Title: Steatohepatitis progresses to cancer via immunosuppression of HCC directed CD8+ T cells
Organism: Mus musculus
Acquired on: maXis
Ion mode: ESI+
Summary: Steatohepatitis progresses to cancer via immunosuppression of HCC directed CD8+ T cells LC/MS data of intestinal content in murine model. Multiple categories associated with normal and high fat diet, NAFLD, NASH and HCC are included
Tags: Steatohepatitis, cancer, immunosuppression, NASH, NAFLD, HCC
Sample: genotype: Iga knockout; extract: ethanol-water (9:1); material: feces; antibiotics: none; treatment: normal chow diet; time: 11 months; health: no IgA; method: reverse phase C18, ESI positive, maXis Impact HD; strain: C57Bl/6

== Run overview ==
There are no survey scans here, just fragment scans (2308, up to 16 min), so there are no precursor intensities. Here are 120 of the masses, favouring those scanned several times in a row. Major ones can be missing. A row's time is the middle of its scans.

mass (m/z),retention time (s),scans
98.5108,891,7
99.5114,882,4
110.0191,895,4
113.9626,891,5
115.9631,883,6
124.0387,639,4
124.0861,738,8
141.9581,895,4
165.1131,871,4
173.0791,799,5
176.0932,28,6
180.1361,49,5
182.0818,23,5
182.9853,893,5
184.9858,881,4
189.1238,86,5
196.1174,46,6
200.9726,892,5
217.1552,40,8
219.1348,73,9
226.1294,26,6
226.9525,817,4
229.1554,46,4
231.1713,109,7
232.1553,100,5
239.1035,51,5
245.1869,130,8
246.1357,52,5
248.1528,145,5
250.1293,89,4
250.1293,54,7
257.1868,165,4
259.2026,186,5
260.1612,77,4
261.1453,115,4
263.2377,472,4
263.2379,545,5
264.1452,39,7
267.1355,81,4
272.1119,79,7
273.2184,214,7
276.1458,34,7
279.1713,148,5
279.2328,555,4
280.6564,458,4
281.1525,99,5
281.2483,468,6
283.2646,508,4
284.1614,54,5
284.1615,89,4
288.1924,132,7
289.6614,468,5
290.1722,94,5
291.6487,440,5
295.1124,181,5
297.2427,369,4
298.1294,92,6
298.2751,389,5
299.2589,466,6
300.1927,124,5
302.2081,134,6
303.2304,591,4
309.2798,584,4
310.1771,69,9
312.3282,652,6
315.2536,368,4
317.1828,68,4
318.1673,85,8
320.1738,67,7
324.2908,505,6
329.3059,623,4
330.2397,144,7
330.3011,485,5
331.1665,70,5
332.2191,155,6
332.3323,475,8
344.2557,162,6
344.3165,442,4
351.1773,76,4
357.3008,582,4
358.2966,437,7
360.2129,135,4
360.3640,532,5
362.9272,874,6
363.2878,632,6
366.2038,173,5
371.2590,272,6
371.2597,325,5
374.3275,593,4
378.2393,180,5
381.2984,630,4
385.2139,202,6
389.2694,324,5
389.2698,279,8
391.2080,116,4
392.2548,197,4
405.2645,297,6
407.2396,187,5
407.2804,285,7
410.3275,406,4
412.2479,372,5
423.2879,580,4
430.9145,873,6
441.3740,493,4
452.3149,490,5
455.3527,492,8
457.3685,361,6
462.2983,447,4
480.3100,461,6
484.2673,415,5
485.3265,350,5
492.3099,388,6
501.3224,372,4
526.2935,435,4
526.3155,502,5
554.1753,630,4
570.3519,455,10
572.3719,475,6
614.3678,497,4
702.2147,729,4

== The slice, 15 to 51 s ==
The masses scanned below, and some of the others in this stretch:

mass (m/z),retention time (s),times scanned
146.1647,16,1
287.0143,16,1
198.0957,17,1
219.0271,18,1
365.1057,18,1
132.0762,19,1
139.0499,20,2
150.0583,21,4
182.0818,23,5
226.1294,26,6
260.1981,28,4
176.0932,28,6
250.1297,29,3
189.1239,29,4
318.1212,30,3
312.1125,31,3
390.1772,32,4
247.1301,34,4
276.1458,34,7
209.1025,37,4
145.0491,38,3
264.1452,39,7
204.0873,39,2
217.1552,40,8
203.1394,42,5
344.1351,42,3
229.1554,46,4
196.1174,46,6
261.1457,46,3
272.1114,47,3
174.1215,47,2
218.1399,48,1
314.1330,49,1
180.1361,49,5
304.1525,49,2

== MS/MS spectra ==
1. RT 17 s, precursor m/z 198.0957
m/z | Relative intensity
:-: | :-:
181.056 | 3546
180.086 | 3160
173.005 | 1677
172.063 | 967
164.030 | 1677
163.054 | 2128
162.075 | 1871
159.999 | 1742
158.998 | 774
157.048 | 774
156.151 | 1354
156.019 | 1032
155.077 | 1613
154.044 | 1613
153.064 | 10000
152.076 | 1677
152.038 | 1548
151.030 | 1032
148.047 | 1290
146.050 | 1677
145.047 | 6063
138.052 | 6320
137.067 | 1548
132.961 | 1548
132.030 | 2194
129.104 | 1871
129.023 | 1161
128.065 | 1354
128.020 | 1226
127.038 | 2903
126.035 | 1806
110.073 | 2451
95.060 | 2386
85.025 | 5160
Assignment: Precursor loses 2 H2O to 162.075. Formula: undetermined. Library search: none.

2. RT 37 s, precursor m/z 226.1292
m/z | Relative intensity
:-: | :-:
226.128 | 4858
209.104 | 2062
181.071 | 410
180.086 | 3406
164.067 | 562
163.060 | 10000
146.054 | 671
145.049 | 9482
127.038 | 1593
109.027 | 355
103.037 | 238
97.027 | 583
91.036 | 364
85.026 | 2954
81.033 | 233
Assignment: The ion is C8H20NO6+. Estimated probability 1.00. Likely class: Organooxygen compounds.
Fragment ions:
127.038 = C6H7O3+
145.049 = C6H9O4+
163.060 = C6H11O5+
180.086 = C6H14NO5+ (loss of C2H6O)
181.071 = C6H13O6+ (loss of C2H7N)
226.128 = C8H20NO6+ (precursor)

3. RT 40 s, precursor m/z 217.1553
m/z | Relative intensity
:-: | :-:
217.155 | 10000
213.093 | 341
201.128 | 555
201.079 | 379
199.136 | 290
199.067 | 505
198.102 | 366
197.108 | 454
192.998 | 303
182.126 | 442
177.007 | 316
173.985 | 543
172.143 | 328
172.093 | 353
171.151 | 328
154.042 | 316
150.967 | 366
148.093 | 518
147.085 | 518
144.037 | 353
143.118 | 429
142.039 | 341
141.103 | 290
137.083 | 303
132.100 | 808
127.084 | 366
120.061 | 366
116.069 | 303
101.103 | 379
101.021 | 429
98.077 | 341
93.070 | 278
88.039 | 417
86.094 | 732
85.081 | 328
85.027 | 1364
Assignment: Best ion formula, uncertain: C10H21N2O3+. A better scan would help confirm this.

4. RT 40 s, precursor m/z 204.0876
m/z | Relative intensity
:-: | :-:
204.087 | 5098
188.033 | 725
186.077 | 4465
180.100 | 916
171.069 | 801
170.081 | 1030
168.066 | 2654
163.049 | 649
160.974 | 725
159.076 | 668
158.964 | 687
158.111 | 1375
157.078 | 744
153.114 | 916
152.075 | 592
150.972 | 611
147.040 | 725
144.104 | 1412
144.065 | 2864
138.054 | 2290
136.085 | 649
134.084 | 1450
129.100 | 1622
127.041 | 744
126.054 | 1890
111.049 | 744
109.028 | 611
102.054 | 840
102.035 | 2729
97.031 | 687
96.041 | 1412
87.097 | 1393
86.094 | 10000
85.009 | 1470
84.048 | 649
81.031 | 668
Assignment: Best ion formula, uncertain: C8H14NO5+.

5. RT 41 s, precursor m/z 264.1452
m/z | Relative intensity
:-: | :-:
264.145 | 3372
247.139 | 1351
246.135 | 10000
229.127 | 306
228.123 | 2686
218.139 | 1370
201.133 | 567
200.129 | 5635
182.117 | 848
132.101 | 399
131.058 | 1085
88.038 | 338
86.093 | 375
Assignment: Ion C11H22NO6+, likely [M+H]+ of C11H21NO6; structure open.

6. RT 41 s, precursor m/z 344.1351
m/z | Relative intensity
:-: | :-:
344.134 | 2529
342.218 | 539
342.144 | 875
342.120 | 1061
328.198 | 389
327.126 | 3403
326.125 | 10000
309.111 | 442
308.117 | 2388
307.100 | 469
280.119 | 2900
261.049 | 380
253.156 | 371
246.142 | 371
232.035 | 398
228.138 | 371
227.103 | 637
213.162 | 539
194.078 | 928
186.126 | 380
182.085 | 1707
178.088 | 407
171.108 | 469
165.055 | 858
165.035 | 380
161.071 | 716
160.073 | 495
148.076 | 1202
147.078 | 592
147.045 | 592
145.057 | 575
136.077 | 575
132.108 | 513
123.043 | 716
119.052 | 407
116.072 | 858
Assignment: Ion C15H22NO8+, likely [M+H]+ of C15H21NO8; structure open. Estimated probability 0.93. Likely class: Carboxylic acids and derivatives. A better scan would help confirm this.
Fragment ions:
123.043 = C7H7O2+
148.076 = C9H10NO+
165.055 = C9H9O3+
280.119 = C14H18NO5+ (loss of CH2O2 + H2O)
326.125 = C15H20NO7+ (loss of H2O)
344.134 = C15H22NO8+ (precursor)
Possible structures for C15H21NO8 [M+H]+ (probability):
N-(1-deoxy-fructopyranos-1-yl)-tyrosine betaine, O=C(O)C(Cc1ccc(O)cc1)NCC1(O)OCC(O)C(O)C1O: 0.23
N-Fructosyl tyrosine, O=C(O)C(Cc1ccc(O)cc1)NCC1(O)OC(CO)C(O)C1O: 0.15
something else: 0.62

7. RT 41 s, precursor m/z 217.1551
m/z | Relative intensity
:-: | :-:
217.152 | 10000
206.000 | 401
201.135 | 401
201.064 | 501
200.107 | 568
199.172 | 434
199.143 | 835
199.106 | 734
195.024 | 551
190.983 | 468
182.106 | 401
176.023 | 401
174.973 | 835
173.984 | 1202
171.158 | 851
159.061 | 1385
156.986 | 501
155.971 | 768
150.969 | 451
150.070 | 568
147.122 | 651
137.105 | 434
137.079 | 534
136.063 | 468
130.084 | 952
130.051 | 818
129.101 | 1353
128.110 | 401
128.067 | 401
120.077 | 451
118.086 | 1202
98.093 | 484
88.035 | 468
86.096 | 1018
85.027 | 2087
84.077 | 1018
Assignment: Precursor loses H2O to 199.143. Low-mass fragments fit 118.086 C5H12NO2+, 86.096 C5H12N+. Formula: undetermined. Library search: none.

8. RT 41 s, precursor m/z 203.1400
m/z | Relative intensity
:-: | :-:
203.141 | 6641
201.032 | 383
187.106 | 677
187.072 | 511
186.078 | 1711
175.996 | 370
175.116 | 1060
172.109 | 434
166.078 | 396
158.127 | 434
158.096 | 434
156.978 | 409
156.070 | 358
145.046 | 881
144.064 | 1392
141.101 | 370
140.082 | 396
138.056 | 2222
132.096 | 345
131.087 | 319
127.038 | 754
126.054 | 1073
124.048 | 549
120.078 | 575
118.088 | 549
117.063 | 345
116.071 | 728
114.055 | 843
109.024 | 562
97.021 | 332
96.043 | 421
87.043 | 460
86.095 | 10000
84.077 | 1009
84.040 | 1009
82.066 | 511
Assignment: Low-mass fragments fit 116.071 C5H10NO2+, 114.055 C5H8NO2+. Formula: undetermined. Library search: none.

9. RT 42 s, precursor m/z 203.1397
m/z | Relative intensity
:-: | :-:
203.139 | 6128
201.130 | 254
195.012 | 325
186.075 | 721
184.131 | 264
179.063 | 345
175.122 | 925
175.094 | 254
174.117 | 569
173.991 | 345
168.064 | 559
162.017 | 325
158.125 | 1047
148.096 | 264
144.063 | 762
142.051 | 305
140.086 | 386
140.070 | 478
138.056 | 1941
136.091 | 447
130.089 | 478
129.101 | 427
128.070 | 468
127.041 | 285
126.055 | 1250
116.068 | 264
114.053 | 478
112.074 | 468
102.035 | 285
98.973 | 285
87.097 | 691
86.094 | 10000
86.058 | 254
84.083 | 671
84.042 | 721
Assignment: The ion is C9H19N2O3+. A better scan would help confirm this. Some main peaks are unassigned, so the spectrum may be mixed.

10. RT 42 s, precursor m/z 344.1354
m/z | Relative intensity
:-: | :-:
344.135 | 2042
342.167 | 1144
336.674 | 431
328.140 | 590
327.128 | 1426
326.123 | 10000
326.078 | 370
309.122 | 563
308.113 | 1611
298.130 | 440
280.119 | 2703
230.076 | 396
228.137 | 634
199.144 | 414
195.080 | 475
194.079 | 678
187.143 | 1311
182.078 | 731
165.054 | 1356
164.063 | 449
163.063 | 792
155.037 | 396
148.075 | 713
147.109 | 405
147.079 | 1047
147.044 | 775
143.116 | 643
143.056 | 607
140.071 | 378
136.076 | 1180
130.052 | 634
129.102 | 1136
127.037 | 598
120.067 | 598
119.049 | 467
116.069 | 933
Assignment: Ion C15H22NO8+, likely [M+H]+ of C15H21NO8; structure open. A better scan would help confirm this. Estimated probability 0.72.
Fragment ions:
119.049 = C8H7O+
136.076 = C8H10NO+
147.044 = C9H7O2+
147.079 = C10H11O+
148.075 = C9H10NO+
165.054 = C9H9O3+
195.080 = C14H11O+
280.119 = C14H18NO5+ (loss of CH2O2 + H2O)
298.130 = C14H20NO6+ (loss of CH2O2)
308.113 = C15H18NO6+ (loss of 2 H2O)
326.123 = C15H20NO7+ (loss of H2O)
344.135 = C15H22NO8+ (precursor)

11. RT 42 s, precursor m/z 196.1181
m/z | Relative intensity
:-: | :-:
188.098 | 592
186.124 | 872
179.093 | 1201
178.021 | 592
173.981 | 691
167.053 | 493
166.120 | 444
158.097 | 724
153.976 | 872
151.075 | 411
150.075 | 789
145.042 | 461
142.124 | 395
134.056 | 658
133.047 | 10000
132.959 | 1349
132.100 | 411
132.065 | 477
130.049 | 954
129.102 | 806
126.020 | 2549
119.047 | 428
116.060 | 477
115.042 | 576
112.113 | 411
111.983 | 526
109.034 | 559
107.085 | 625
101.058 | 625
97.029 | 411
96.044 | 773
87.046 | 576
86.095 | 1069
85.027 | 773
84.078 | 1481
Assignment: Best ion formula, uncertain: C7H18NO5+. A better scan would help confirm this.

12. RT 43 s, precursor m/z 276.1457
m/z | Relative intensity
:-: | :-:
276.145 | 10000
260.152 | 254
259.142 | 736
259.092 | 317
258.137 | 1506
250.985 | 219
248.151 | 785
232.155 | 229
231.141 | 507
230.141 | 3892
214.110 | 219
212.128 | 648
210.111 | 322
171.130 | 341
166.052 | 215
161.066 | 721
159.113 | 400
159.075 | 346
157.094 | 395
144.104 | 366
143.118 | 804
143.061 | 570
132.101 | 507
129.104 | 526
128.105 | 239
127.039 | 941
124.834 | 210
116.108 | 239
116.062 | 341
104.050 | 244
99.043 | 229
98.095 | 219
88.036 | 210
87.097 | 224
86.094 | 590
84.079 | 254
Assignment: Best ion formula, uncertain: C12H22NO6+. A better scan would help confirm this.

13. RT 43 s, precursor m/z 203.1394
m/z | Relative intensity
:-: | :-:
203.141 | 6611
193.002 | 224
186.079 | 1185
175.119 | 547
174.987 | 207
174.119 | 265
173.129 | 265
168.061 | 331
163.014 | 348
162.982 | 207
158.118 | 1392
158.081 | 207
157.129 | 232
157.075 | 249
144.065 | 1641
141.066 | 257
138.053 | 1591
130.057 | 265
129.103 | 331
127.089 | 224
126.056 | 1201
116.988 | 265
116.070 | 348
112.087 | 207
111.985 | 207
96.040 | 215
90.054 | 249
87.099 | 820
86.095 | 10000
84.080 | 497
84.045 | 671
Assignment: Precursor loses CH3NO to 158.118, C3H9N to 144.065. Low-mass fragments fit 158.118 C8H16NO2+, 144.065 C6H10NO3+, 84.045 C4H6NO+. Formula: undetermined. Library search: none.

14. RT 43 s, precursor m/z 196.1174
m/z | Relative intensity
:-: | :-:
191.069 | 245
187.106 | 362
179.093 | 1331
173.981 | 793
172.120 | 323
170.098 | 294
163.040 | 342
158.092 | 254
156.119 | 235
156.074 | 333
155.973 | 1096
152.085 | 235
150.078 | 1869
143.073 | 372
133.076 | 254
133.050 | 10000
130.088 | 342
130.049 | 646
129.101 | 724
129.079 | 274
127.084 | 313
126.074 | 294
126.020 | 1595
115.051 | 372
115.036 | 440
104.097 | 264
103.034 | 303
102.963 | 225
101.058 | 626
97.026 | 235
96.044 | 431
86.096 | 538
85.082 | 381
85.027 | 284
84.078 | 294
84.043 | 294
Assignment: Best ion formula, uncertain: C7H18NO5+. A better scan would help confirm this. Estimated probability 0.78.
Fragment ions:
86.096 = C5H12N+
96.044 = C5H6NO+
130.049 = C5H8NO3+
133.050 = C5H9O4+
Possible structures for C7H14O5 [M+NH4]+ (probability):
2-ethoxy-4-(hydroxymethyl)oxolane-3,4-diol, CCOC1OCC(O)(CO)C1O: 0.10
2-ethoxyoxane-3,4,5-triol, CCOC1OCC(O)C(O)C1O: 0.05
5-(ethoxymethyl)oxolane-2,3,4-triol, CCOCC1OC(O)C(O)C1O: 0.03
something else: 0.82

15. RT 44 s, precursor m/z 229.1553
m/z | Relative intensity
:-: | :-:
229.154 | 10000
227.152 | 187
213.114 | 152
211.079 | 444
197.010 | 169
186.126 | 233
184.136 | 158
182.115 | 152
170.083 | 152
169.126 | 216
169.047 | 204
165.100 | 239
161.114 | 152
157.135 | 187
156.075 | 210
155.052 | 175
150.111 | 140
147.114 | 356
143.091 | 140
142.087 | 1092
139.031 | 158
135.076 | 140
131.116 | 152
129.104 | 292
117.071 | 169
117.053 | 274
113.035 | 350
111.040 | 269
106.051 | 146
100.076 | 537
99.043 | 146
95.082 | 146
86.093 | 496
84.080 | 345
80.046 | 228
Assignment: Best ion formula, uncertain: C11H21N2O3+. The call may need more than this one scan.

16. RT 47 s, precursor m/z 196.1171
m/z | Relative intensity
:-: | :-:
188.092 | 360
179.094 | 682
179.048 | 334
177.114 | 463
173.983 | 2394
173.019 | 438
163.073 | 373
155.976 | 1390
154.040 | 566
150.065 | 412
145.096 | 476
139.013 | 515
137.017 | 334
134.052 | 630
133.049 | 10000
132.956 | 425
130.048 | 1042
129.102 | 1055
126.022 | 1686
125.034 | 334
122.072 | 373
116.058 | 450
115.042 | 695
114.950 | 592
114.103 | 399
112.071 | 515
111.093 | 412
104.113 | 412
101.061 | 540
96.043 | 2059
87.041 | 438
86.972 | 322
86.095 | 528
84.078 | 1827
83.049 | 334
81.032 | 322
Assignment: Best ion formula, uncertain: C7H18NO5+. A better scan would help confirm this.

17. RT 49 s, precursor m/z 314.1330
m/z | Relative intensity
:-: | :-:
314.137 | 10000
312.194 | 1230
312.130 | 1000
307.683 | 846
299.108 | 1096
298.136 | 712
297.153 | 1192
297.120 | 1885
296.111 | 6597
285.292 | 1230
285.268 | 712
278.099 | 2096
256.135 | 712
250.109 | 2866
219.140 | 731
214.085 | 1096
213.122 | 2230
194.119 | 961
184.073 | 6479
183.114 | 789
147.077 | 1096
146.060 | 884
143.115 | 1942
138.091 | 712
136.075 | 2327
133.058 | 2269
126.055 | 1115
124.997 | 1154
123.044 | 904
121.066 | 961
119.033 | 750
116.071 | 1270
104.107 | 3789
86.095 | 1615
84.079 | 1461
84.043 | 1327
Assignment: Low-mass fragments fit 126.055 C6H8NO2+, 116.071 C5H10NO2+, 104.107 C5H14NO+. Formula: undetermined. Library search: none.

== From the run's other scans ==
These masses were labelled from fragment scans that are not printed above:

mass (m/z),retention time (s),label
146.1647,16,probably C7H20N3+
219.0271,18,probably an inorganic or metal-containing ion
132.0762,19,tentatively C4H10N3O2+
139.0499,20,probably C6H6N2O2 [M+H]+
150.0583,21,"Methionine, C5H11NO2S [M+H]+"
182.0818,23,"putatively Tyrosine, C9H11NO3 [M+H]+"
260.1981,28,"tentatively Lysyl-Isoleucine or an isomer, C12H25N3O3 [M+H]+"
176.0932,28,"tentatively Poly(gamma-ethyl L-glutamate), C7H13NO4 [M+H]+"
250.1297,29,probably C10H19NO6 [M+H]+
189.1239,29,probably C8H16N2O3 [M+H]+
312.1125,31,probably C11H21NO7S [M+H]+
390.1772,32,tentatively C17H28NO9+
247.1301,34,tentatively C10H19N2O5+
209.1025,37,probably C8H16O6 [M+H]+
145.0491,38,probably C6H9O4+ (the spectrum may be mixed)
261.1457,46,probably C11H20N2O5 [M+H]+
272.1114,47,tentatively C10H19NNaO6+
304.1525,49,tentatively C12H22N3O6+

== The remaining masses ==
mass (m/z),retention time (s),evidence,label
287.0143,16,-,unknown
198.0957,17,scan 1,unknown
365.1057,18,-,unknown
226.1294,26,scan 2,C8H20NO6+
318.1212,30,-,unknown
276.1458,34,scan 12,tentatively C12H22NO6+
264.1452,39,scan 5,probably C11H21NO6 [M+H]+
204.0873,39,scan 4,tentatively C8H14NO5+
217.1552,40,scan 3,tentatively C10H21N2O3+
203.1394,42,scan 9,probably C9H19N2O3+ (the spectrum may be mixed)
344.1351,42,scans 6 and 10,probably C15H21NO8 [M+H]+
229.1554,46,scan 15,tentatively C11H21N2O3+
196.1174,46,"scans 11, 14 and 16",tentatively C7H18NO5+
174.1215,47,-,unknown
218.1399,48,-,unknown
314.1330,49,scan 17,unknown
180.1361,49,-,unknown